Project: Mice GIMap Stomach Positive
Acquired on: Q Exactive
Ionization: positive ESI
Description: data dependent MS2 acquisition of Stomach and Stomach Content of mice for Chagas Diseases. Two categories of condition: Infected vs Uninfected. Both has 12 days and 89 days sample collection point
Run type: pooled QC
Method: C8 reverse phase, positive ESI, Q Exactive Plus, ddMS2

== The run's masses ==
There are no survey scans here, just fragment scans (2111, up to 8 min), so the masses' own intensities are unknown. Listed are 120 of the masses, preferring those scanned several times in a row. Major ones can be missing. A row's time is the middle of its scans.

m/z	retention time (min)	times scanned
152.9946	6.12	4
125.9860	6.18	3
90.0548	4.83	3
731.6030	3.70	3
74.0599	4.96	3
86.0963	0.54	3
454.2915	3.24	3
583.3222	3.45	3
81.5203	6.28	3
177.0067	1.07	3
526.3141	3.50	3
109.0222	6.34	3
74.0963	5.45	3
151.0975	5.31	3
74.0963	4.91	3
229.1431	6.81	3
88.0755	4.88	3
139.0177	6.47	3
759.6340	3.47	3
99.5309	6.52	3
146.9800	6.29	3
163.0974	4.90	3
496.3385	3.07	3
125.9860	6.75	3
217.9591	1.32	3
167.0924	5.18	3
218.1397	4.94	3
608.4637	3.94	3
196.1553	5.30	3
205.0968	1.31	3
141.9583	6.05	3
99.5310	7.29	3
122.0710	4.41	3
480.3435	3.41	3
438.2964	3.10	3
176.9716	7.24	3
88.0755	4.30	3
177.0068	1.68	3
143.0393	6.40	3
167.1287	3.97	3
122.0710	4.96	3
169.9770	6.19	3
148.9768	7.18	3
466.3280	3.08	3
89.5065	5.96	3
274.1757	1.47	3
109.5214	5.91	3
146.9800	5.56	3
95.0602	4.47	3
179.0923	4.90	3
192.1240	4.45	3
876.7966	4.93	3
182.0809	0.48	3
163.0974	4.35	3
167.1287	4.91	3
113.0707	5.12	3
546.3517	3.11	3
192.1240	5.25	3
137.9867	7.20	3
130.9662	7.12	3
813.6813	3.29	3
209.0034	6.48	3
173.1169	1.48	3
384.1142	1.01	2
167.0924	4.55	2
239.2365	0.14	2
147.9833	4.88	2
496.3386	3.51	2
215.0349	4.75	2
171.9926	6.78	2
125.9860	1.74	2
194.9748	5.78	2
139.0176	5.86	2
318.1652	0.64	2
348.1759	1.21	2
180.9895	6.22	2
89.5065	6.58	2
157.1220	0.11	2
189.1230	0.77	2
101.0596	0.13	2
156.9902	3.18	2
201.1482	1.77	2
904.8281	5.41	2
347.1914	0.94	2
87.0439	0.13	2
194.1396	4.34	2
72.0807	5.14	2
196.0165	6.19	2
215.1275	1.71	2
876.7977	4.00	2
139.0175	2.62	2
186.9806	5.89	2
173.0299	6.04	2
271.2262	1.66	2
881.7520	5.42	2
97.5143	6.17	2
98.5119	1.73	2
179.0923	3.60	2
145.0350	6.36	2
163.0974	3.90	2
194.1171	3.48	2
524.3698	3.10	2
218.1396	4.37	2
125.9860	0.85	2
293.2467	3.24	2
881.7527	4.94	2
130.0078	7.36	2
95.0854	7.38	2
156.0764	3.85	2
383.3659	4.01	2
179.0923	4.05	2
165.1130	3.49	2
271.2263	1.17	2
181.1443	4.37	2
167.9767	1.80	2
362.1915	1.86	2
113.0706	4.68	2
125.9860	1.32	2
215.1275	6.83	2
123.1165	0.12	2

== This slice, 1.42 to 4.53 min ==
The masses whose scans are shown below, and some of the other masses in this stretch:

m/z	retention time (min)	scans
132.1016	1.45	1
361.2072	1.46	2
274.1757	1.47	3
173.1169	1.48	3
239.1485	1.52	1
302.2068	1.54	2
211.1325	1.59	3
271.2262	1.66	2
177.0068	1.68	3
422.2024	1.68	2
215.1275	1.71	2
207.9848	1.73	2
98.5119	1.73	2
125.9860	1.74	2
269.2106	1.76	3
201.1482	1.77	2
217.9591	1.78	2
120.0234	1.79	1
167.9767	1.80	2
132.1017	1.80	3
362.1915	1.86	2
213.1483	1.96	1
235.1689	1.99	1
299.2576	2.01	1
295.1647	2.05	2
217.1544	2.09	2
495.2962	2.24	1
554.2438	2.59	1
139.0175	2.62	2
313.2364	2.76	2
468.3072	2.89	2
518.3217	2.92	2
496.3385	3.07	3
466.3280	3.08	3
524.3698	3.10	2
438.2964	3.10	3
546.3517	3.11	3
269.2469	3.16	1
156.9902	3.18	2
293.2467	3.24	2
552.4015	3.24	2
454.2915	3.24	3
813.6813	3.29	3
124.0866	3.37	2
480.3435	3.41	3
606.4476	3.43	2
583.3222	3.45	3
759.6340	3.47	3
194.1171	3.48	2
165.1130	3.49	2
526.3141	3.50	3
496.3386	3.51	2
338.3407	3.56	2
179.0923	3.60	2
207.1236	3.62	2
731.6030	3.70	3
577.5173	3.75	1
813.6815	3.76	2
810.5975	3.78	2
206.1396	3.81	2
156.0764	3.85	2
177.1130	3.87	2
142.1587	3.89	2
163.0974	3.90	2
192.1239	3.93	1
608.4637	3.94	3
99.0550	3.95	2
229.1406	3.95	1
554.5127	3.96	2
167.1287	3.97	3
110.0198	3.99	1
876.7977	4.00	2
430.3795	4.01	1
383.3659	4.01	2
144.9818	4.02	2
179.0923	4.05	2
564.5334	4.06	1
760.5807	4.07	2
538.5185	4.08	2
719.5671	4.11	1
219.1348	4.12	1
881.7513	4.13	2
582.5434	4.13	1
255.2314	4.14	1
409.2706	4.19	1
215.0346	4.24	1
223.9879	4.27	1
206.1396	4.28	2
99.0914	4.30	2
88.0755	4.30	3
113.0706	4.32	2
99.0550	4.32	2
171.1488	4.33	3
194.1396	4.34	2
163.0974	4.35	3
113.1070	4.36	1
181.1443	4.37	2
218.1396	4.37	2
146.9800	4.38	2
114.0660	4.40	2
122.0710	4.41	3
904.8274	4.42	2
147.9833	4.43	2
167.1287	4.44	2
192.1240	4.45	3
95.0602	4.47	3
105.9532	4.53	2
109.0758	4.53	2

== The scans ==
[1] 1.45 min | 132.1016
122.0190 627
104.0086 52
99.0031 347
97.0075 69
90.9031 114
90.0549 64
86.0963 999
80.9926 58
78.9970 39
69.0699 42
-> Ion formula C6H14NO2+; adduct and structure open. May be an in-source fragment. Some main peaks are unassigned, so the spectrum may be mixed.

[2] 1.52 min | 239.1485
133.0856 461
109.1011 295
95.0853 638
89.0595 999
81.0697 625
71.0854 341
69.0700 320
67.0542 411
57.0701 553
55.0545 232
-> Small ions: 133.0856 C6H13O3+, 89.0595 C4H9O2+, 71.0854 C5H11+, 57.0701 C4H9+, 55.0545 C4H7+. Formula: undetermined. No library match.

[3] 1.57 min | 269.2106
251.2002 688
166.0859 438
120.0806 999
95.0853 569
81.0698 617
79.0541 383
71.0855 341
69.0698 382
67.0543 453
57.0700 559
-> Losses from the precursor: H2O to 251.2002. Small ions: 95.0853 C7H11+, 81.0698 C6H9+, 79.0541 C6H7+, 71.0855 C5H11+, 69.0698 C5H9+, 67.0543 C5H7+, 57.0700 C4H9+. Formula: undetermined. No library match.

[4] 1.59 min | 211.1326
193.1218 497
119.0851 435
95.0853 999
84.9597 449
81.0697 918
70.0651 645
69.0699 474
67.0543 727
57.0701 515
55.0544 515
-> Losses from the precursor: H2O to 193.1218. Small ions: 119.0851 C9H11+, 95.0853 C7H11+, 81.0697 C6H9+, 69.0699 C5H9+, 67.0543 C5H7+, 57.0701 C4H9+, 55.0544 C4H7+. Formula: undetermined. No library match.

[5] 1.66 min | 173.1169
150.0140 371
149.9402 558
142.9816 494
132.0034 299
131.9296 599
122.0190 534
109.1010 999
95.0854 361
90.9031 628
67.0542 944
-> C9H17O3+; most likely C9H16O3 as [M+H]+. No structure assigned. Some main peaks are unassigned, so the spectrum may be mixed.

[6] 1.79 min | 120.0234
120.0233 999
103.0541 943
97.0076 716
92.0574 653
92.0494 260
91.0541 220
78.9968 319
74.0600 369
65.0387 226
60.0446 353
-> Small ions: 60.0446 C2H6NO+. Formula: undetermined. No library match.

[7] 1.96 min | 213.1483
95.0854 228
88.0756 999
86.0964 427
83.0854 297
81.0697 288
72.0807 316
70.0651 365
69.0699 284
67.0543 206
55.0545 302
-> Small ions: 95.0854 C7H11+, 83.0854 C6H11+, 81.0697 C6H9+, 69.0699 C5H9+, 67.0543 C5H7+, 55.0545 C4H7+. Formula: undetermined. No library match.

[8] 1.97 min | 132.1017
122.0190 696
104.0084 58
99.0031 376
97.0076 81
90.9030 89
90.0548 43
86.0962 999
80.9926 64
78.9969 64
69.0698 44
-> C6H14NO2+; most likely C6H13NO2 as [M+H]+. No structure assigned. Some main peaks are unassigned, so the spectrum may be mixed.

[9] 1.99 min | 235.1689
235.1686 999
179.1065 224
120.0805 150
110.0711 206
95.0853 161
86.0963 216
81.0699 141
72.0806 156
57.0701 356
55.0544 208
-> Losses from the precursor: C4H8 to 179.1065. Small ions: 95.0853 C7H11+, 86.0963 C5H12N+, 81.0699 C6H9+, 72.0806 C4H10N+, 57.0701 C4H9+, 55.0544 C4H7+. Formula: undetermined. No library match.

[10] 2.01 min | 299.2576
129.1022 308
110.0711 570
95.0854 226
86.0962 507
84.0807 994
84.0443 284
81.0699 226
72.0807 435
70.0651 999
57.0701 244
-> Small ions: 95.0854 C7H11+, 86.0962 C5H12N+, 84.0807 C5H10N+, 84.0443 C4H6NO+, 81.0699 C6H9+, 72.0807 C4H10N+, 70.0651 C4H8N+, 57.0701 C4H9+. Formula: undetermined. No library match.

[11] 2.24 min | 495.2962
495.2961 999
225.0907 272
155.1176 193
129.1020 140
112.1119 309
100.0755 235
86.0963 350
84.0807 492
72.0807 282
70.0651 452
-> C28H39N4O4+; most likely C28H38N4O4 as [M+H]+. No structure assigned. Confidence 0.80.
Annotated peaks: 495.2961 C28H39N4O4+ precursor; 225.0907 C15H13O2+; 155.1176 C8H15N2O+; 129.1020 C6H13N2O+; 112.1119 C7H14N+; 100.0755 C5H10NO+; 86.0963 C5H12N+; 84.0807 C5H10N+; 72.0807 C4H10N+; 70.0651 C4H8N+
Ranked candidates for C28H38N4O4 [M+H]+: O=C1CC2NCCCNCCCCN(CCCN1)C(=O)CCc1ccc(O)c(c1)Oc1ccc2cc1 (in silico): 17%; none of these: 83%

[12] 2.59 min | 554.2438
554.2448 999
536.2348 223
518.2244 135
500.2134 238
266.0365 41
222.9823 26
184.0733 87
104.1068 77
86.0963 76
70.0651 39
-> Losses from the precursor: H2O to 536.2348, 2 H2O to 518.2244, 3 H2O to 500.2134. Small ions: 104.1068 C5H14NO+, 86.0963 C5H12N+, 70.0651 C4H8N+. Candidate ion formulas, none certain: C27H41ClN3O5S+ 0.09. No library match.

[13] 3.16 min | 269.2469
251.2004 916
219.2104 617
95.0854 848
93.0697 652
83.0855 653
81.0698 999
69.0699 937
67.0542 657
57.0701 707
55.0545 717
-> C17H33O2+; most likely C17H32O2 as [M+H]+. No structure assigned. Confidence 0.75. Likely class: Fatty Acyls.
Annotated peaks: 219.2104 C16H27+; 95.0854 C7H11+ (C10H22O2 lost); 93.0697 C7H9+; 83.0855 C6H11+ (C11H22O2 lost); 81.0698 C6H9+ (C11H24O2 lost); 69.0699 C5H9+; 67.0542 C5H7+; 57.0701 C4H9+; 55.0545 C4H7+

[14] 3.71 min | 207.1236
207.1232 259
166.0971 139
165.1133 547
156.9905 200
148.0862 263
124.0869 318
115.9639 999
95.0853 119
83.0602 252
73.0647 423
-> Ion formula probably C10H15N4O+. Confidence 0.75.
Annotated peaks: 207.1232 C10H15N4O+ precursor; 166.0971 C8H12N3O+ (C2H3N lost); 165.1133 C8H13N4+ (C2H2O lost); 148.0862 C8H10N3+ (C2H5NO lost); 124.0869 C6H10N3+ (C4H5NO lost); 95.0853 C7H11+ (C3H4N4O lost); 83.0602 C4H7N2+ (C6H8N2O lost); 73.0647 C4H9O+ (C6H6N4 lost)

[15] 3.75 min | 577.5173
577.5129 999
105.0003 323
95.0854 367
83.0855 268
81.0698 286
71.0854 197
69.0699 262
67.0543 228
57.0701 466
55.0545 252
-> Small ions: 95.0854 C7H11+, 83.0855 C6H11+, 81.0698 C6H9+, 71.0854 C5H11+, 69.0699 C5H9+, 67.0543 C5H7+, 57.0701 C4H9+, 55.0545 C4H7+. Formula: undetermined. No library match.

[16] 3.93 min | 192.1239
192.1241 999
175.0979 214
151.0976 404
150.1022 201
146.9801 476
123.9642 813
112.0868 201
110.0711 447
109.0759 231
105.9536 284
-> Ion formula probably C9H14N5+. Confidence 0.57.
Annotated peaks: 192.1241 C9H14N5+ precursor; 175.0979 C9H11N4+ (NH3 lost); 151.0976 C7H11N4+ (C2H3N lost); 150.1022 C8H12N3+ (CH2N2 lost); 112.0868 C5H10N3+ (C4H4N2 lost); 110.0711 C5H8N3+ (C4H6N2 lost); 109.0759 C6H9N2+ (C3H5N3 lost)

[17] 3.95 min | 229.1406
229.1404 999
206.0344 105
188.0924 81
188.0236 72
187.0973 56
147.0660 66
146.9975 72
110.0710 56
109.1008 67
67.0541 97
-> Small ions: 110.0710 C5H8N3+. Formula: undetermined. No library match.

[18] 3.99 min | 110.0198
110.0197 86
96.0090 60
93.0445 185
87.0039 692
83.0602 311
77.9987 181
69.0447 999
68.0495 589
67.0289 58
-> Formula: undetermined. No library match.

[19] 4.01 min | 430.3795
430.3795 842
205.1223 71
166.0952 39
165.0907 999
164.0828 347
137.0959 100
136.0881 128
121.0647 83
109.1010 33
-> Small ions: 137.0959 C9H13O+, 121.0647 C8H9O+. Candidate ion formulas, none certain: C25H53NO2P+ 0.14. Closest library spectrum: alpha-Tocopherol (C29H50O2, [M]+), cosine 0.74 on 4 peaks; too weak to name it.

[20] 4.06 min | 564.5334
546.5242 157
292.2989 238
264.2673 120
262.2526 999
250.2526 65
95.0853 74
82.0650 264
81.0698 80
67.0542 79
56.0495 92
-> A weak lead: Cer 36:2;O2, C36H69NO3, [M+H]+. Confidence 0.51.
Annotated peaks: 546.5242 C36H68NO2+ (H2O lost); 292.2989 C20H38N+; 264.2673 C18H34N+; 262.2526 C18H32N+; 250.2526 C17H32N+; 95.0853 C7H11+; 82.0650 C5H8N+; 81.0698 C6H9+; 67.0542 C5H7+; 56.0495 C3H6N+

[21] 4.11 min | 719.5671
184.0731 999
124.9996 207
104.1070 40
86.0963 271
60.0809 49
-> C39H80N2O7P+; most likely C39H79N2O7P as [M+H]+. No structure assigned. Confidence 0.87.
Annotated peaks: 184.0731 C5H15NO4P+; 124.9996 C2H6O4P+; 104.1070 C5H14NO+; 86.0963 C5H12N+; 60.0809 C3H10N+

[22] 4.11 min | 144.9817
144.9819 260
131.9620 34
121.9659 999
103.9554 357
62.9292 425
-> Reads as inorganic or metal-containing ion. Confidence 0.80.

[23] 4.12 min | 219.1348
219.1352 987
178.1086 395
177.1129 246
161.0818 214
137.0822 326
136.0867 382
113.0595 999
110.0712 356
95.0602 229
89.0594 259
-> Ion formula C10H15N6+; adduct and structure open. Another ion of the same compound would help confirm this. Confidence 0.98.
Annotated peaks: 219.1352 C10H15N6+ precursor; 178.1086 C8H12N5+ (C2H3N lost); 161.0818 C8H9N4+ (C2H6N2 lost); 137.0822 C6H9N4+ (C4H6N2 lost); 136.0867 C7H10N3+ (C3H5N3 lost); 110.0712 C5H8N3+ (C5H7N3 lost); 95.0602 C5H7N2+ (C5H8N4 lost)

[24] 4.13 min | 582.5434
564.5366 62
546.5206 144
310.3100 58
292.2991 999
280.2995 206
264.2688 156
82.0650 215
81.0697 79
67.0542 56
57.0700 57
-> Lipid Cer 36:1;O3 (C36H71NO4, [M+H]+); chains and positions are not fixed. Confidence 0.93.
Annotated peaks: 310.3100 C20H40NO+; 292.2991 C20H38N+; 280.2995 C19H38N+; 264.2688 C18H34N+; 82.0650 C5H8N+; 81.0697 C6H9+; 67.0542 C5H7+; 57.0700 C4H9+

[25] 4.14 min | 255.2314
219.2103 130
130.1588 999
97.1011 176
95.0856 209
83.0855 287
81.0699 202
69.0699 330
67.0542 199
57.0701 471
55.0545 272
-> Ion formula C16H31O2+; adduct and structure open. Confidence 1.00.
Annotated peaks: 219.2103 C16H27+ (2 H2O lost); 97.1011 C7H13+ (C9H18O2 lost); 95.0856 C7H11+ (C9H20O2 lost); 83.0855 C6H11+ (C10H20O2 lost); 81.0699 C6H9+ (C10H22O2 lost); 69.0699 C5H9+ (C11H22O2 lost); 67.0542 C5H7+ (C11H24O2 lost); 57.0701 C4H9+ (C12H22O2 lost); 55.0545 C4H7+

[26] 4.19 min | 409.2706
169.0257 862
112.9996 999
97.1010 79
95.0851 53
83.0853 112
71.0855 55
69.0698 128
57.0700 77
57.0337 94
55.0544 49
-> C20H42O6P+; most likely C20H41O6P as [M+H]+. No structure assigned. Confidence 0.90.
Annotated peaks: 169.0257 C4H10O5P+; 112.9996 CH6O4P+; 97.1010 C7H13+; 95.0851 C7H11+; 83.0853 C6H11+; 71.0855 C5H11+; 69.0698 C5H9+; 57.0700 C4H9+; 57.0337 C3H5O+; 55.0544 C4H7+
Ranked candidates for C20H41O6P [M+H]+: CCCCCCCCCCCCCCCC1OCC(COP(=O)(O)OC)O1 (in silico): 19%; none of these: 81%

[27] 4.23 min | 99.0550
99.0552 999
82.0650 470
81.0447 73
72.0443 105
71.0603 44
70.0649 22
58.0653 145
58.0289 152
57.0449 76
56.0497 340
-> Ion formula C4H7N2O+; adduct and structure open. Confidence 1.00.
Annotated peaks: 99.0552 C4H7N2O+ precursor; 81.0447 C4H5N2+ (H2O lost); 72.0443 C3H6NO+ (HCN lost); 71.0603 C3H7N2+ (CO lost); 58.0289 C2H4NO+ (C2H3N lost); 57.0449 C2H5N2+ (C2H2O lost); 56.0497 C3H6N+ (HNCO lost)

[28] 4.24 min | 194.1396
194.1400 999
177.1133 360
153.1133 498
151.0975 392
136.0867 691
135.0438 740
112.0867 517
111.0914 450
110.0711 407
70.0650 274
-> Ion formula probably C9H16N5+. Confidence 0.83.
Annotated peaks: 194.1400 C9H16N5+ precursor; 153.1133 C7H13N4+ (C2H3N lost); 151.0975 C7H11N4+ (C2H5N lost); 136.0867 C7H10N3+ (C2H6N2 lost); 112.0867 C5H10N3+ (C4H6N2 lost); 111.0914 C6H11N2+ (C3H5N3 lost); 110.0711 C5H8N3+ (C4H8N2 lost); 70.0650 C4H8N+ (C5H8N4 lost)

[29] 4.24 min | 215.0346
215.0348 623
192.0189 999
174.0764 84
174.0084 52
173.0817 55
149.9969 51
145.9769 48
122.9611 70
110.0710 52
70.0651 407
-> Probably not a sample metabolite as such: iron adduct ion, FeC6H13N3O2+. Confidence 0.89.

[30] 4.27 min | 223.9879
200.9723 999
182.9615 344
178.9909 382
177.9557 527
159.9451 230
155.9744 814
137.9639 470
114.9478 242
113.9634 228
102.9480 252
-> Reads as inorganic or metal-containing ion. Confidence 0.80.

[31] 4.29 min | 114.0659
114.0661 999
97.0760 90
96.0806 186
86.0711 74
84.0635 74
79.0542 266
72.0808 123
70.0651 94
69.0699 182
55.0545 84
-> Ion formula C4H8N3O+; adduct and structure open. May be an in-source fragment.

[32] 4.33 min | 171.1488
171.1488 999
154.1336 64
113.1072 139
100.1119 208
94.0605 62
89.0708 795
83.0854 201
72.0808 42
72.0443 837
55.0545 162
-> C9H19N2O+; most likely C9H18N2O as [M+H]+. No structure assigned. Confidence 0.88.
Annotated peaks: 171.1488 C9H19N2O+ precursor; 113.1072 C6H13N2+ (C3H6O lost); 100.1119 C6H14N+ (C3H5NO lost); 89.0708 C3H9N2O+ (C6H10 lost); 83.0854 C6H11+ (C3H8N2O lost); 72.0808 C4H10N+ (C5H9NO lost); 72.0443 C3H6NO+ (C6H13N lost); 55.0545 C4H7+ (C5H12N2O lost)
Ranked candidates for C9H18N2O [M+H]+: 3-Cyclohexyl-1,1-dimethylurea, CN(C)C(=O)NC1CCCCC1: 27%; none of these: 73%

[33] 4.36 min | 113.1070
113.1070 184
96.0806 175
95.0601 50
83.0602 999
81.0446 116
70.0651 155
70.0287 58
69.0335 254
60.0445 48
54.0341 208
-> C6H13N2+; most likely C6H12N2 as [M+H]+. No structure assigned. Confidence 0.88.
Annotated peaks: 113.1070 C6H13N2+ precursor; 96.0806 C6H10N+ (NH3 lost); 83.0602 C4H7N2+ (C2H6 lost); 70.0651 C4H8N+ (C2H5N lost); 54.0341 C3H4N+ (C3H9N lost)

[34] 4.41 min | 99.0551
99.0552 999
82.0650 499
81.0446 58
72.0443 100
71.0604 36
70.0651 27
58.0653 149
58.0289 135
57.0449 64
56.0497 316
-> C4H7N2O+; most likely C4H6N2O as [M+H]+. No structure assigned. Confidence 0.87.
Annotated peaks: 99.0552 C4H7N2O+ precursor; 81.0446 C4H5N2+ (H2O lost); 72.0443 C3H6NO+ (HCN lost); 71.0604 C3H7N2+ (CO lost); 58.0289 C2H4NO+ (C2H3N lost); 57.0449 C2H5N2+ (C2H2O lost); 56.0497 C3H6N+ (HNCO lost)

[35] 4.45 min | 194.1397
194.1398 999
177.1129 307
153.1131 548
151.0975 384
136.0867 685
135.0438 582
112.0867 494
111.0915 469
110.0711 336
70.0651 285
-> Ion formula probably C9H16N5+. Confidence 0.83.
Annotated peaks: 194.1398 C9H16N5+ precursor; 153.1131 C7H13N4+ (C2H3N lost); 151.0975 C7H11N4+ (C2H5N lost); 136.0867 C7H10N3+ (C2H6N2 lost); 112.0867 C5H10N3+ (C4H6N2 lost); 111.0915 C6H11N2+ (C3H5N3 lost); 110.0711 C5H8N3+ (C4H8N2 lost); 70.0651 C4H8N+ (C5H8N4 lost)

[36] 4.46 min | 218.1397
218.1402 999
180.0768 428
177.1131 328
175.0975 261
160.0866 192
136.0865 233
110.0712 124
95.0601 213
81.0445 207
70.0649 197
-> Ion formula C11H16N5+; adduct and structure open. Another ion of the same compound would help confirm this. Confidence 0.98.
Annotated peaks: 218.1402 C11H16N5+ precursor; 175.0975 C9H11N4+ (C2H5N lost); 160.0866 C9H10N3+ (C2H6N2 lost); 136.0865 C7H10N3+ (C4H6N2 lost); 110.0712 C5H8N3+ (C6H8N2 lost); 95.0601 C5H7N2+ (C6H9N3 lost); 81.0445 C4H5N2+ (C7H11N3 lost); 70.0649 C4H8N+ (C7H8N4 lost)

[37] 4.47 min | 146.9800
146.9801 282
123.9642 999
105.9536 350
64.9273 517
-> Reads as inorganic or metal-containing ion. Confidence 0.80.

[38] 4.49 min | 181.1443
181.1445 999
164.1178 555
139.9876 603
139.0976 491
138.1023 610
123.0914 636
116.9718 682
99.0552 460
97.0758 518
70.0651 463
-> Ion formula probably C9H17N4+. Confidence 0.88.
Annotated peaks: 181.1445 C9H17N4+ precursor; 164.1178 C9H14N3+ (NH3 lost); 139.0976 C6H11N4+ (C3H6 lost); 138.1023 C7H12N3+ (C2H5N lost); 123.0914 C7H11N2+ (C2H6N2 lost); 97.0758 C5H9N2+ (C4H8N2 lost); 70.0651 C4H8N+ (C5H9N3 lost)

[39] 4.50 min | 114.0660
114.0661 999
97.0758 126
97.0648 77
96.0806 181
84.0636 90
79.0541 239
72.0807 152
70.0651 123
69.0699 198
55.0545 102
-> Ion formula C4H8N3O+; adduct and structure open.

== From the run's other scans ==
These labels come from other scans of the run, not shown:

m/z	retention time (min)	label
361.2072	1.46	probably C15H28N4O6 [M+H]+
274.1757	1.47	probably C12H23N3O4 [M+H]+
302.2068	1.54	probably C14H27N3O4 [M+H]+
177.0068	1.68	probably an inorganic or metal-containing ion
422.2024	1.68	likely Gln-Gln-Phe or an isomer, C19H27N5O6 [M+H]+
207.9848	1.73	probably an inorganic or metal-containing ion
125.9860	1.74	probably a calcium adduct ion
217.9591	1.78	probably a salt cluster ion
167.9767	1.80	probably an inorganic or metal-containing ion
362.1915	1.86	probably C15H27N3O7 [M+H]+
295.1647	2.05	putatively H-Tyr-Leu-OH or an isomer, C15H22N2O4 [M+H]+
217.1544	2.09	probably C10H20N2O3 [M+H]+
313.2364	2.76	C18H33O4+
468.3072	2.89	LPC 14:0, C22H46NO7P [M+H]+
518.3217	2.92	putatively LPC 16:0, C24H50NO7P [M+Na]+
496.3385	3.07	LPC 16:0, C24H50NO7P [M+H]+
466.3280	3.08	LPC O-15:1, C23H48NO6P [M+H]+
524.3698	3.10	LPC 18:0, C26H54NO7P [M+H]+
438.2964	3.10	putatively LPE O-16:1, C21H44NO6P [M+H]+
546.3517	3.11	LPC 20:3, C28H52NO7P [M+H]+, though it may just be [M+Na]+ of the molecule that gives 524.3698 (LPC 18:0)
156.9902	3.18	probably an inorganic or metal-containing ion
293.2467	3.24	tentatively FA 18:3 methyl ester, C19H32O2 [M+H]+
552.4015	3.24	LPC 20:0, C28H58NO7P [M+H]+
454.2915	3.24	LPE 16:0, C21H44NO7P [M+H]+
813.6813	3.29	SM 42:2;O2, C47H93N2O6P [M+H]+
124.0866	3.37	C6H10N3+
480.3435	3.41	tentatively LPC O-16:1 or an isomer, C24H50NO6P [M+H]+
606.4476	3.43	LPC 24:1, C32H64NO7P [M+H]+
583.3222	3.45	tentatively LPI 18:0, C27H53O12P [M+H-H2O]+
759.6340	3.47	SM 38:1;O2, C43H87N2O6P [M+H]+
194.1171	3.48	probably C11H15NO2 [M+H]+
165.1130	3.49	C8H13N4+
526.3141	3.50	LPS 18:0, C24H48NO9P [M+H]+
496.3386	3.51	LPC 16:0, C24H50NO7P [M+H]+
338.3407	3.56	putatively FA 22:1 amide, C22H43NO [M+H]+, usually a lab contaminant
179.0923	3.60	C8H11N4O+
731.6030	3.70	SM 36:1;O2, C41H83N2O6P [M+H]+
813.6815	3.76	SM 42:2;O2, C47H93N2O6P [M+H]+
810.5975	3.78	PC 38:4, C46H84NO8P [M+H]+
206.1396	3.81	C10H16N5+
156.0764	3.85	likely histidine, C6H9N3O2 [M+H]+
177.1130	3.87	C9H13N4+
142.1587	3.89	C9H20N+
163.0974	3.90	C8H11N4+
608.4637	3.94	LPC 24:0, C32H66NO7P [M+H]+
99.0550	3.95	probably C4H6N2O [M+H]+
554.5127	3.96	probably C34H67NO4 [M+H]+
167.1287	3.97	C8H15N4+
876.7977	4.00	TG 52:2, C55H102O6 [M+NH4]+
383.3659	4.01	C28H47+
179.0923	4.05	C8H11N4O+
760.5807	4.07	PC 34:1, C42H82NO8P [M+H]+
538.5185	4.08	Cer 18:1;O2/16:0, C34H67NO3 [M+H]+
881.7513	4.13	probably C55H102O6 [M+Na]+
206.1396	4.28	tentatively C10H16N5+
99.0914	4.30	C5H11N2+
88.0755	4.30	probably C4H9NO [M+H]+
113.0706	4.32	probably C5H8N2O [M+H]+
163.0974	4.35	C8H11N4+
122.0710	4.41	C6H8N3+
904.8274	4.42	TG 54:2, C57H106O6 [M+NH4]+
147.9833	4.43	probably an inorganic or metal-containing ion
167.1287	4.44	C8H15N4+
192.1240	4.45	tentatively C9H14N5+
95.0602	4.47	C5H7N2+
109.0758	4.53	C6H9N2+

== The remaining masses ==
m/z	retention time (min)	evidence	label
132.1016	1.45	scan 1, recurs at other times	probably C6H14NO2+ (the spectrum may be mixed) (perhaps background, or a peak's tail)
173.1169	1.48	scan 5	probably C9H16O3 [M+H]+ (the spectrum may be mixed)
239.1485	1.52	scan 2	unlabelled
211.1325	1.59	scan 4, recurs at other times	unlabelled (perhaps background, or a peak's tail)
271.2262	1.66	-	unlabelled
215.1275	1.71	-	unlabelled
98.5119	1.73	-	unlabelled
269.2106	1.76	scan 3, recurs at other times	unlabelled (perhaps background, or a peak's tail)
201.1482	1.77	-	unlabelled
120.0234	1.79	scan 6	unlabelled
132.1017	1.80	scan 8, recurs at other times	probably C6H13NO2 [M+H]+ (the spectrum may be mixed) (perhaps background, or a peak's tail)
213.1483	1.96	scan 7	unlabelled
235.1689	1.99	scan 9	unlabelled
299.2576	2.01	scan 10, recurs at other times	unlabelled (perhaps background, or a peak's tail)
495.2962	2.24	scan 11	probably C28H38N4O4 [M+H]+
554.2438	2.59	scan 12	unlabelled
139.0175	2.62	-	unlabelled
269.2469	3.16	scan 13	probably C17H32O2 [M+H]+
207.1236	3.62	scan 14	tentatively C10H15N4O+
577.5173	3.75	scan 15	unlabelled
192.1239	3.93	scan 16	tentatively C9H14N5+
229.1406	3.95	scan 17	unlabelled
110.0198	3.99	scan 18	unlabelled
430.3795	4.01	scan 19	unlabelled
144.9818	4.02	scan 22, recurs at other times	probably an inorganic or metal-containing ion (perhaps background, or a peak's tail)
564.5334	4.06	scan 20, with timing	tentatively Cer 36:2;O2, C36H69NO3 [M+H]+, though it may just be [M+H-H2O]+ of the molecule that gives 582.5434 (Cer 36:1;O3)
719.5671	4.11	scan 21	probably C39H79N2O7P [M+H]+
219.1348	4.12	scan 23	probably C10H15N6+
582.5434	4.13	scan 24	Cer 36:1;O3, C36H71NO4 [M+H]+
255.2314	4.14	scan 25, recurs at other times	C16H31O2+ (perhaps background, or a peak's tail)
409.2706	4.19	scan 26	probably C20H41O6P [M+H]+
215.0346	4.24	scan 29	probably an iron adduct ion
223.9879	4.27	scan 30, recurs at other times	probably an inorganic or metal-containing ion (perhaps background, or a peak's tail)
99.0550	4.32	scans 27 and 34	probably C4H6N2O [M+H]+
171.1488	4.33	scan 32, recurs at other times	probably C9H18N2O [M+H]+ (perhaps background, or a peak's tail)
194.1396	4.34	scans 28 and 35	tentatively C9H16N5+
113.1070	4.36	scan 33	probably C6H12N2 [M+H]+
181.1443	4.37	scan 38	tentatively C9H17N4+
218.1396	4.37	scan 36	probably C11H16N5+
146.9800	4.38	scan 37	probably an inorganic or metal-containing ion
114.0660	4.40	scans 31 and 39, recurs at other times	probably C4H8N3O+ (perhaps background, or a peak's tail)
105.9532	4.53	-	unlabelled